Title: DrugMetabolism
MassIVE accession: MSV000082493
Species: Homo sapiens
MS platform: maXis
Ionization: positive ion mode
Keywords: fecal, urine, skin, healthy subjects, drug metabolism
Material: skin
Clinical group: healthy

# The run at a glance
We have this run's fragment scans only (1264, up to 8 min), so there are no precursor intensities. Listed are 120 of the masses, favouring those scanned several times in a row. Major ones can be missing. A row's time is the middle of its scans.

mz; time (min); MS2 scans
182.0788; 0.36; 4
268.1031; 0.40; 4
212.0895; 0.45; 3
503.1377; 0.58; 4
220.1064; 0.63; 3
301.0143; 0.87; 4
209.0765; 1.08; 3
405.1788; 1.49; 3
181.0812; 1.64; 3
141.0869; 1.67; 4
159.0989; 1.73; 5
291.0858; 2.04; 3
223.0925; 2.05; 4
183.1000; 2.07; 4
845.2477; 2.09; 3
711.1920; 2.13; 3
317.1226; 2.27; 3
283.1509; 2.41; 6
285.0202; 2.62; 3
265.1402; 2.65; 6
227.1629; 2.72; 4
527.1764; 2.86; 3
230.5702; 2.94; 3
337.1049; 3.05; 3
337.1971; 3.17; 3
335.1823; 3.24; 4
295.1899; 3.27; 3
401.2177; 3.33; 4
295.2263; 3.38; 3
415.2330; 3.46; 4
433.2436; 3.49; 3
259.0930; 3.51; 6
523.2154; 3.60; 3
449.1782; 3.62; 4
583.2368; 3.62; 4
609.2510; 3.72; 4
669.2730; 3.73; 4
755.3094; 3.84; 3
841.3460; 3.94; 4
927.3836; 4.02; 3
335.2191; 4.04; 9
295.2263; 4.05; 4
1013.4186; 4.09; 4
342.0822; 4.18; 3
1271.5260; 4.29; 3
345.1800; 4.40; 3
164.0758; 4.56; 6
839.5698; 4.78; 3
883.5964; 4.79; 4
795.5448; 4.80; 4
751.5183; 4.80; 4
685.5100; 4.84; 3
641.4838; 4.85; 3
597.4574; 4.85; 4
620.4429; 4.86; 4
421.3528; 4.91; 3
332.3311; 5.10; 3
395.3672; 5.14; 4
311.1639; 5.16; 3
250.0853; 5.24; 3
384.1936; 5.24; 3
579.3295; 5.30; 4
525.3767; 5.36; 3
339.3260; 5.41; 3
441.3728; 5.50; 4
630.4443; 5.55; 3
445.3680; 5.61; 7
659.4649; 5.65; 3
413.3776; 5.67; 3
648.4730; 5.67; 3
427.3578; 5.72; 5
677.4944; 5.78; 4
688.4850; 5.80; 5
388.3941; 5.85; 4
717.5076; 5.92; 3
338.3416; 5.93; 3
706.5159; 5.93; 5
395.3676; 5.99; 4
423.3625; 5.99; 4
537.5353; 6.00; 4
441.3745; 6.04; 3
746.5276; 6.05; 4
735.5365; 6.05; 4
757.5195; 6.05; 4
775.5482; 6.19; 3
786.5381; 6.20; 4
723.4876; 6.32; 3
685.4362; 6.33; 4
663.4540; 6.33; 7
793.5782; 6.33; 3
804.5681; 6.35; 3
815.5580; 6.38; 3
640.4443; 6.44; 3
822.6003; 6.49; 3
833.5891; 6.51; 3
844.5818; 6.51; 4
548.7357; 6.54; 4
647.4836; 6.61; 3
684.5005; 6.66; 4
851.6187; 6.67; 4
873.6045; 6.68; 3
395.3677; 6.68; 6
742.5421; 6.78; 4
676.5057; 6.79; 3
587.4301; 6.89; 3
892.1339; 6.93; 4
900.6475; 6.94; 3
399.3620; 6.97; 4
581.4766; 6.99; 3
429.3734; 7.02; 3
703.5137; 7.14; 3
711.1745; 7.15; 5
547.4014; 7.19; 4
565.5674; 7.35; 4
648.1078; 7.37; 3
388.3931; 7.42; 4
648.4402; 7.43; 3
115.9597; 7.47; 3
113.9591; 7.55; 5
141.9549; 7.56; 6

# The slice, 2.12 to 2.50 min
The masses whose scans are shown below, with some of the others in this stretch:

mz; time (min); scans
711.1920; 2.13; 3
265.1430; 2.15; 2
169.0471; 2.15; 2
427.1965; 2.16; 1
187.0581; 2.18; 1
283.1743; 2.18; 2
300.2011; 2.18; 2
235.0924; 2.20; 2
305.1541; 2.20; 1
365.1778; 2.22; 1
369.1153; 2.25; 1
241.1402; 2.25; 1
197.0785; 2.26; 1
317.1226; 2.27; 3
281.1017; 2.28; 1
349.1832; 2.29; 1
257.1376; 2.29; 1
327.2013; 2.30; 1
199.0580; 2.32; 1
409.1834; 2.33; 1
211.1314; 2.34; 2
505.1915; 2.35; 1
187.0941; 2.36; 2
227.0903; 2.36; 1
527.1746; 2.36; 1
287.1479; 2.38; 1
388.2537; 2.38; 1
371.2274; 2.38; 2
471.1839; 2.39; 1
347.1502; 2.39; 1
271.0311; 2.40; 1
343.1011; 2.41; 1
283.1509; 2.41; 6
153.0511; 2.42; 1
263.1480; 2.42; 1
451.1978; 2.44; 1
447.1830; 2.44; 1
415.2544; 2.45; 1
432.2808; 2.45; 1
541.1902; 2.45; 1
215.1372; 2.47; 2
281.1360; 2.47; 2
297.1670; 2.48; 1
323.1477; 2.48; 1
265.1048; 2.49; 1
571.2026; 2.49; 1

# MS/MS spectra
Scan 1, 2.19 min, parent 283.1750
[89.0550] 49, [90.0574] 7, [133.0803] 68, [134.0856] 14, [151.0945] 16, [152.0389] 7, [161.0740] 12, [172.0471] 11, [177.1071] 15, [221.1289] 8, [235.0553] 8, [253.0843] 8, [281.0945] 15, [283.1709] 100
Tentative composition C12H27O7+.

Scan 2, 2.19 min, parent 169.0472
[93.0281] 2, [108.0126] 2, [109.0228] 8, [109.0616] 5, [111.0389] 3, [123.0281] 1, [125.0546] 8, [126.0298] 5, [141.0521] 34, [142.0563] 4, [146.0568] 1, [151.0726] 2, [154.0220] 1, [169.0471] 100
Tentative composition C6H10NaO4+. This scan alone may not settle the call.
Assigned peaks:
141.0521 C5H10NaO3+ loss of CO
169.0471 C6H10NaO4+ (precursor)

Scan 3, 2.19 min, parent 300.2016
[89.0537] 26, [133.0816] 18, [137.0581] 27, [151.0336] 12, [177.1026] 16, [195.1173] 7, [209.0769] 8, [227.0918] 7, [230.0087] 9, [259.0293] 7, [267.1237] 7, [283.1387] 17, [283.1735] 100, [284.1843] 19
Tentative composition C12H30NO7+. Another ion of the same compound would help confirm this.
Assigned peaks:
137.0581 C8H9O2+
283.1735 C12H27O7+ loss of NH3

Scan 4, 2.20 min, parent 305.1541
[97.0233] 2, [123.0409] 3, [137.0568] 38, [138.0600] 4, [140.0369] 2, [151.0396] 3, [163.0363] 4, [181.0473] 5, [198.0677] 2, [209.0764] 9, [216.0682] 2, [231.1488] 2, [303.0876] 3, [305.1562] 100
Ion C12H26NaO7+, likely [M+Na]+ of C12H26O7; structure open. Another ion of the same compound would help confirm this.

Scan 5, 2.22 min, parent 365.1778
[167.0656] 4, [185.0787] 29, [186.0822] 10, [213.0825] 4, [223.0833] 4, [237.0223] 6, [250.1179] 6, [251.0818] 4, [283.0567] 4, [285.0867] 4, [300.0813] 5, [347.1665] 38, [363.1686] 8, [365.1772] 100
Neutral losses: H2O to 347.1665. Ranked ion formulas (unconfirmed): C15H26N4NaO5+ 0.08.

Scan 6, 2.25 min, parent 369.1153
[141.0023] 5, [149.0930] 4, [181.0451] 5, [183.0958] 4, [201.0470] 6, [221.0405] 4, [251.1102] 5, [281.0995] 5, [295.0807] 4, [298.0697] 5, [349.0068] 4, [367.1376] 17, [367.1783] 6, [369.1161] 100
Tentative composition C15H22NaO9+. Another ion of the same compound would help confirm this.

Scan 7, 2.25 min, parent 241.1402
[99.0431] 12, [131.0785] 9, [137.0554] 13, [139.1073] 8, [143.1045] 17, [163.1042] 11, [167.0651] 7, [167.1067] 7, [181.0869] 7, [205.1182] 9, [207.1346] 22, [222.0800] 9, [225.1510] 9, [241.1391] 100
Neutral losses: 2 H2O to 205.1182.

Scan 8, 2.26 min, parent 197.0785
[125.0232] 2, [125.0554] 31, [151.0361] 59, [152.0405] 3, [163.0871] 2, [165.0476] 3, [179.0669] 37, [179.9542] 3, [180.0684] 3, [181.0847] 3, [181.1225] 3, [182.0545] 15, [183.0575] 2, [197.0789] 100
Ion formula C10H13O4+; adduct and structure open. This scan alone may not settle the call.

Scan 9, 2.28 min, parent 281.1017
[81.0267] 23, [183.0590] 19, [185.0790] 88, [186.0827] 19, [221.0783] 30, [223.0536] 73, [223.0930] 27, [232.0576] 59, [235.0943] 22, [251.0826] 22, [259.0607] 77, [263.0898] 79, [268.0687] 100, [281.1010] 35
Tentative composition C14H17O6+. May be an in-source fragment. Some main peaks are unassigned, so the spectrum may be mixed.

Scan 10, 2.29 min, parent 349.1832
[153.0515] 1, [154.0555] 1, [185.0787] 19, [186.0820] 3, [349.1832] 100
[M+Na]+ of C14H30O8, probably heptaethylene glycol, OCCOCCOCCOCCOCCOCCOCCO. Another ion of the same compound would help confirm this.

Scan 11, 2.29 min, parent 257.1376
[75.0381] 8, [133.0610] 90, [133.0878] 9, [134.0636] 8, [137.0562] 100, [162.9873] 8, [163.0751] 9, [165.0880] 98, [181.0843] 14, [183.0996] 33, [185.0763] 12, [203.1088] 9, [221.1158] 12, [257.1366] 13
Tentative composition C13H21O5+. This scan alone may not settle the call. Some main peaks are unassigned, so the spectrum may be mixed.

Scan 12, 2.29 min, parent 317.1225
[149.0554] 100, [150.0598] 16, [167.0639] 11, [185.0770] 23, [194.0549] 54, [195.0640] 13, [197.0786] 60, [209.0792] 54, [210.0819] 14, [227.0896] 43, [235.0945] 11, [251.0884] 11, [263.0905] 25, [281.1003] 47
Ion C14H21O8+, likely [M+H]+ of C14H20O8; structure open.
Assigned peaks:
195.0640 C10H11O4+
197.0786 C10H13O4+
209.0792 C11H13O4+
227.0896 C11H15O5+ loss of C3H6O3
235.0945 C13H15O4+
251.0884 C13H15O5+
263.0905 C14H15O5+ loss of 3 H2O
281.1003 C14H17O6+ loss of 2 H2O

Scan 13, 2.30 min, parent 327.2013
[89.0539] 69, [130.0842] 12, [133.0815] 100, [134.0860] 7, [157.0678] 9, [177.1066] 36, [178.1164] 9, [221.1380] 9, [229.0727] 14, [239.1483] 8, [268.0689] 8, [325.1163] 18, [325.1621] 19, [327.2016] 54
Elutes with scan 10, and together they fit one molecule, C14H30O8, as [M+Na]+ there and [M+H]+ here. The ion is then C14H31O8+.

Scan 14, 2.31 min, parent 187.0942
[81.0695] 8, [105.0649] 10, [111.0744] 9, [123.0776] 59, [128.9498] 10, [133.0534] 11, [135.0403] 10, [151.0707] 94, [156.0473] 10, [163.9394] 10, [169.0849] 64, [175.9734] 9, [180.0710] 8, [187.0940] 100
Ion formula C9H15O4+; adduct and structure open. This scan alone may not settle the call.

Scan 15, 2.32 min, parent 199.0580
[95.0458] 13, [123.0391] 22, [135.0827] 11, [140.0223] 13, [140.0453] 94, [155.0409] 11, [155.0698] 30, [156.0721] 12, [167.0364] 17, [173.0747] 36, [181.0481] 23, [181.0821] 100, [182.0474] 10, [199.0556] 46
Ion formula C9H11O5+; adduct and structure open. Some main peaks are unassigned, so the spectrum may be mixed.

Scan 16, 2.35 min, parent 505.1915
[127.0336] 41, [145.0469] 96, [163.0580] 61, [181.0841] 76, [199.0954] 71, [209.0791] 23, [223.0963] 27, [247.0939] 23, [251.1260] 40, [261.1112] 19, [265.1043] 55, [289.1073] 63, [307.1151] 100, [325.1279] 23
Ion C22H33O13+, likely [M+H]+ of C22H32O13; structure open.
Assigned peaks:
163.0580 C6H11O5+
181.0841 C10H13O3+
199.0954 C10H15O4+
209.0791 C11H13O4+
223.0963 C12H15O4+
247.0939 C14H15O4+
251.1260 C14H19O4+
261.1112 C15H17O4+
265.1043 C14H17O5+
307.1151 C16H19O6+
325.1279 C16H21O7+

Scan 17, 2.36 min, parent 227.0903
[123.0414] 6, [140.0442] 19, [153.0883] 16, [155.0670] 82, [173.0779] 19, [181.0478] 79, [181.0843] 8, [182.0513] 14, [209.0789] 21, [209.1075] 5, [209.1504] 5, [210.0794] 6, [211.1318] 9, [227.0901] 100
Ion formula C11H15O5+; adduct and structure open. This scan alone may not settle the call.

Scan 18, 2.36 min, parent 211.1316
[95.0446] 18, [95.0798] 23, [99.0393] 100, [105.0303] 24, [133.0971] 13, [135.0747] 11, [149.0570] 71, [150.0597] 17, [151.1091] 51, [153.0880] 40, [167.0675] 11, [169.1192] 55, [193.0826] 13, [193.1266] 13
Neutral losses: C2H2O to 169.1192, C2H4O2 to 151.1091.

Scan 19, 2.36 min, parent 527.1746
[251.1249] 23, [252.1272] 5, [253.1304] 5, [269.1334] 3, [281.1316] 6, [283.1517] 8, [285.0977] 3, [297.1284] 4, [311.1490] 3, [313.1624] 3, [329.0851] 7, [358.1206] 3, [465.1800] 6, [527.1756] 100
Comes out with scan 16, and the two masses fit one molecule, C22H32O13, as [M+H]+ there and [M+Na]+ here. The ion is then C22H32NaO13+.
Assigned peaks:
285.0977 C13H17O7+
297.1284 C13H22NaO6+
311.1490 C16H23O6+
527.1756 C22H32NaO13+ (precursor)

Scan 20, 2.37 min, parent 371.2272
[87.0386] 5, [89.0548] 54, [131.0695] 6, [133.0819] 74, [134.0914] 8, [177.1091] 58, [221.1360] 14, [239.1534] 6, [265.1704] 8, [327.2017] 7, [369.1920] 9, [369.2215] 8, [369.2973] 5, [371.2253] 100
Ion formula C16H35O9+; adduct and structure open. This scan alone may not settle the call. Some main peaks are unassigned, so the spectrum may be mixed.

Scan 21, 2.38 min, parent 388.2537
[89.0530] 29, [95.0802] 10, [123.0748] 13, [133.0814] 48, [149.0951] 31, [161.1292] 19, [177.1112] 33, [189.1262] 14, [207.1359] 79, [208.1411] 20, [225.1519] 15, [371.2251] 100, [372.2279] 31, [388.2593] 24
Tentative composition C16H38NO9+. Another ion of the same compound would help confirm this.
Assigned peaks:
149.0951 C10H13O+
177.1112 C8H17O4+
189.1262 C13H17O+
207.1359 C13H19O2+
371.2251 C16H35O9+ loss of NH3

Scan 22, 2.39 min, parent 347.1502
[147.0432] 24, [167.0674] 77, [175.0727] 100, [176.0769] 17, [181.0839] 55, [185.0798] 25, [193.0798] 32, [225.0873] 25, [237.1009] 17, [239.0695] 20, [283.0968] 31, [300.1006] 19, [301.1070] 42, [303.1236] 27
Ion formula C19H23O6+; adduct and structure open. This scan alone may not settle the call. Some main peaks are unassigned, so the spectrum may be mixed.

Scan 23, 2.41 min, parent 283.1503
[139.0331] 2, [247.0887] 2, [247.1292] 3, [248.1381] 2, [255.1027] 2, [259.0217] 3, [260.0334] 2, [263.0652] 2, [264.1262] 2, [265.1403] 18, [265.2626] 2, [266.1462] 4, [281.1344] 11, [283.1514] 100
Tentative composition C13H24NaO5+. This scan alone may not settle the call.

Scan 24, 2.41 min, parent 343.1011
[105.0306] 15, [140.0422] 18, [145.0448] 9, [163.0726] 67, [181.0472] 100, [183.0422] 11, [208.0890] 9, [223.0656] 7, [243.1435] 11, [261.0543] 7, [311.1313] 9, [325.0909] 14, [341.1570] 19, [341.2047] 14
Ion formula C15H19O9+; adduct and structure open. This scan alone may not settle the call. Some main peaks are unassigned, so the spectrum may be mixed.

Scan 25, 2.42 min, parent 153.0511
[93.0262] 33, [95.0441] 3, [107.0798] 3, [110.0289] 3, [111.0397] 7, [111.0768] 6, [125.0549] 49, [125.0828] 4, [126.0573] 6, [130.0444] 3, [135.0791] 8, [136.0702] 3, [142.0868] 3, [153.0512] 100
Tentative composition C6H10NaO3+. This scan alone may not settle the call.

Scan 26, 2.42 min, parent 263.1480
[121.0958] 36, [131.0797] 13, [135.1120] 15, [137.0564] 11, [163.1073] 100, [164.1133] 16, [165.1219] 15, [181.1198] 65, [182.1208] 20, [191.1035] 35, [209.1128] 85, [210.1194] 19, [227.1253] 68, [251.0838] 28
Tentative composition C12H23O6+. This scan alone may not settle the call. Some main peaks are unassigned, so the spectrum may be mixed.

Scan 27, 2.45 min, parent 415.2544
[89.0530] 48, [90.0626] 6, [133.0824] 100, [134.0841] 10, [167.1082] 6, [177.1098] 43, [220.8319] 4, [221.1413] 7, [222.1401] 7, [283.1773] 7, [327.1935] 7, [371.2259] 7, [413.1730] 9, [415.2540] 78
Tentative composition C18H39O10+. Some main peaks are unassigned, so the spectrum may be mixed.

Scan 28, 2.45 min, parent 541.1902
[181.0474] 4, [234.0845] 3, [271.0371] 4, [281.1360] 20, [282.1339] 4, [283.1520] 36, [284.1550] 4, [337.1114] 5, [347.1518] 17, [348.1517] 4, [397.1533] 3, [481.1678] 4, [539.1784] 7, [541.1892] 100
Ion C23H34NaO13+, likely [M+Na]+ of C23H34O13; structure open. Another ion of the same compound would help confirm this.
Assigned peaks:
347.1518 C12H27O11+
541.1892 C23H34NaO13+ (precursor)

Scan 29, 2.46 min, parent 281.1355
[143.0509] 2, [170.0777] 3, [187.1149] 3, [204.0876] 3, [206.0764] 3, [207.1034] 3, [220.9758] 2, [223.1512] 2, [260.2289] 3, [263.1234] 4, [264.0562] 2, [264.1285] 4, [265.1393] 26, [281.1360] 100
Tentative composition C15H21O5+. This scan alone may not settle the call.

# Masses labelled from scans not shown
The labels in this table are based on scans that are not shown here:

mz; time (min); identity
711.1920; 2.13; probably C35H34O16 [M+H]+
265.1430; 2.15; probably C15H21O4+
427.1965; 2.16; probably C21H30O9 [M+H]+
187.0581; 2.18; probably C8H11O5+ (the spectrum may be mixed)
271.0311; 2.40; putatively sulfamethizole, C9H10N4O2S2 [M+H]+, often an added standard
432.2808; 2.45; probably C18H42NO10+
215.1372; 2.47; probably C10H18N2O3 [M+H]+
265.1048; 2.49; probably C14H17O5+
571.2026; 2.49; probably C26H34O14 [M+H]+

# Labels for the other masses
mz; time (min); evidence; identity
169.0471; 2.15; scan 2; tentatively C6H10NaO4+
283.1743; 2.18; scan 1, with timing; probably [M+H]+ of the molecule that gives 305.1541 (C12H26O7)
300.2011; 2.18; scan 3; tentatively C12H30NO7+
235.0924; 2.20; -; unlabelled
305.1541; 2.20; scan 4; probably C12H26O7 [M+Na]+
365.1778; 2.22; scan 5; unlabelled
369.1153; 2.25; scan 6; tentatively C15H22NaO9+
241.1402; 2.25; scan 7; unlabelled
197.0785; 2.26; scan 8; probably C10H13O4+
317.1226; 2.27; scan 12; probably C14H20O8 [M+H]+
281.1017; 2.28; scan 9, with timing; probably [M+H-2H2O]+ of the molecule that gives 317.1226 (C14H20O8)
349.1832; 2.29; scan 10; likely heptaethylene glycol, C14H30O8 [M+Na]+, usually a lab contaminant
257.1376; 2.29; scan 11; tentatively C13H21O5+ (the spectrum may be mixed)
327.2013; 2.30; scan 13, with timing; probably [M+H]+ of the molecule that gives 349.1832 (likely heptaethylene glycol), usually a lab contaminant
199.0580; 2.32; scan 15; probably C9H11O5+ (the spectrum may be mixed)
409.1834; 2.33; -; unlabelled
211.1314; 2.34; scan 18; unlabelled
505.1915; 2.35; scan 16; probably C22H32O13 [M+H]+
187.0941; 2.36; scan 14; probably C9H15O4+
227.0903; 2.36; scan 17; probably C11H15O5+
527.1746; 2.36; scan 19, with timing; probably [M+Na]+ of the molecule that gives 505.1915 (C22H32O13)
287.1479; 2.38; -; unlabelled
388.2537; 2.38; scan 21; tentatively C16H38NO9+
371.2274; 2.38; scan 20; probably C16H35O9+ (the spectrum may be mixed), in a PEG-type series, so probably a contaminant
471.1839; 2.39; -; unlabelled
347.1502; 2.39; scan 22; probably C19H23O6+ (the spectrum may be mixed)
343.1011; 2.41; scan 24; probably C15H19O9+ (the spectrum may be mixed)
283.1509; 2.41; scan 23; tentatively C13H24NaO5+
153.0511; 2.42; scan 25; tentatively C6H10NaO3+
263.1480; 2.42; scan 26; tentatively C12H23O6+ (the spectrum may be mixed)
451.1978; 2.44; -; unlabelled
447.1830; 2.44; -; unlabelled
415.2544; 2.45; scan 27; tentatively C18H39O10+ (the spectrum may be mixed), in a PEG-type series, so probably a contaminant
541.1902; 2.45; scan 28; probably C23H34O13 [M+Na]+
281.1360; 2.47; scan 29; tentatively C15H21O5+
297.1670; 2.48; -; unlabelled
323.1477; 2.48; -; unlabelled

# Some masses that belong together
- At 2.20 min, 2 masses probably come from one molecule, C12H26O7: 305.1541 [M+Na]+ and 283.1743 [M+H]+.
- At 2.27 min, 2 masses probably come from one molecule, C14H20O8: 317.1226 [M+H]+ and 281.1017 [M+H-2H2O]+.
- At 2.29 min, 2 masses probably come from one molecule, likely heptaethylene glycol (C14H30O8), usually a lab contaminant: 349.1832 [M+Na]+ and 327.2013 [M+H]+.
- At 2.35 min, 2 masses probably come from one molecule, C22H32O13: 505.1915 [M+H]+ and 527.1746 [M+Na]+.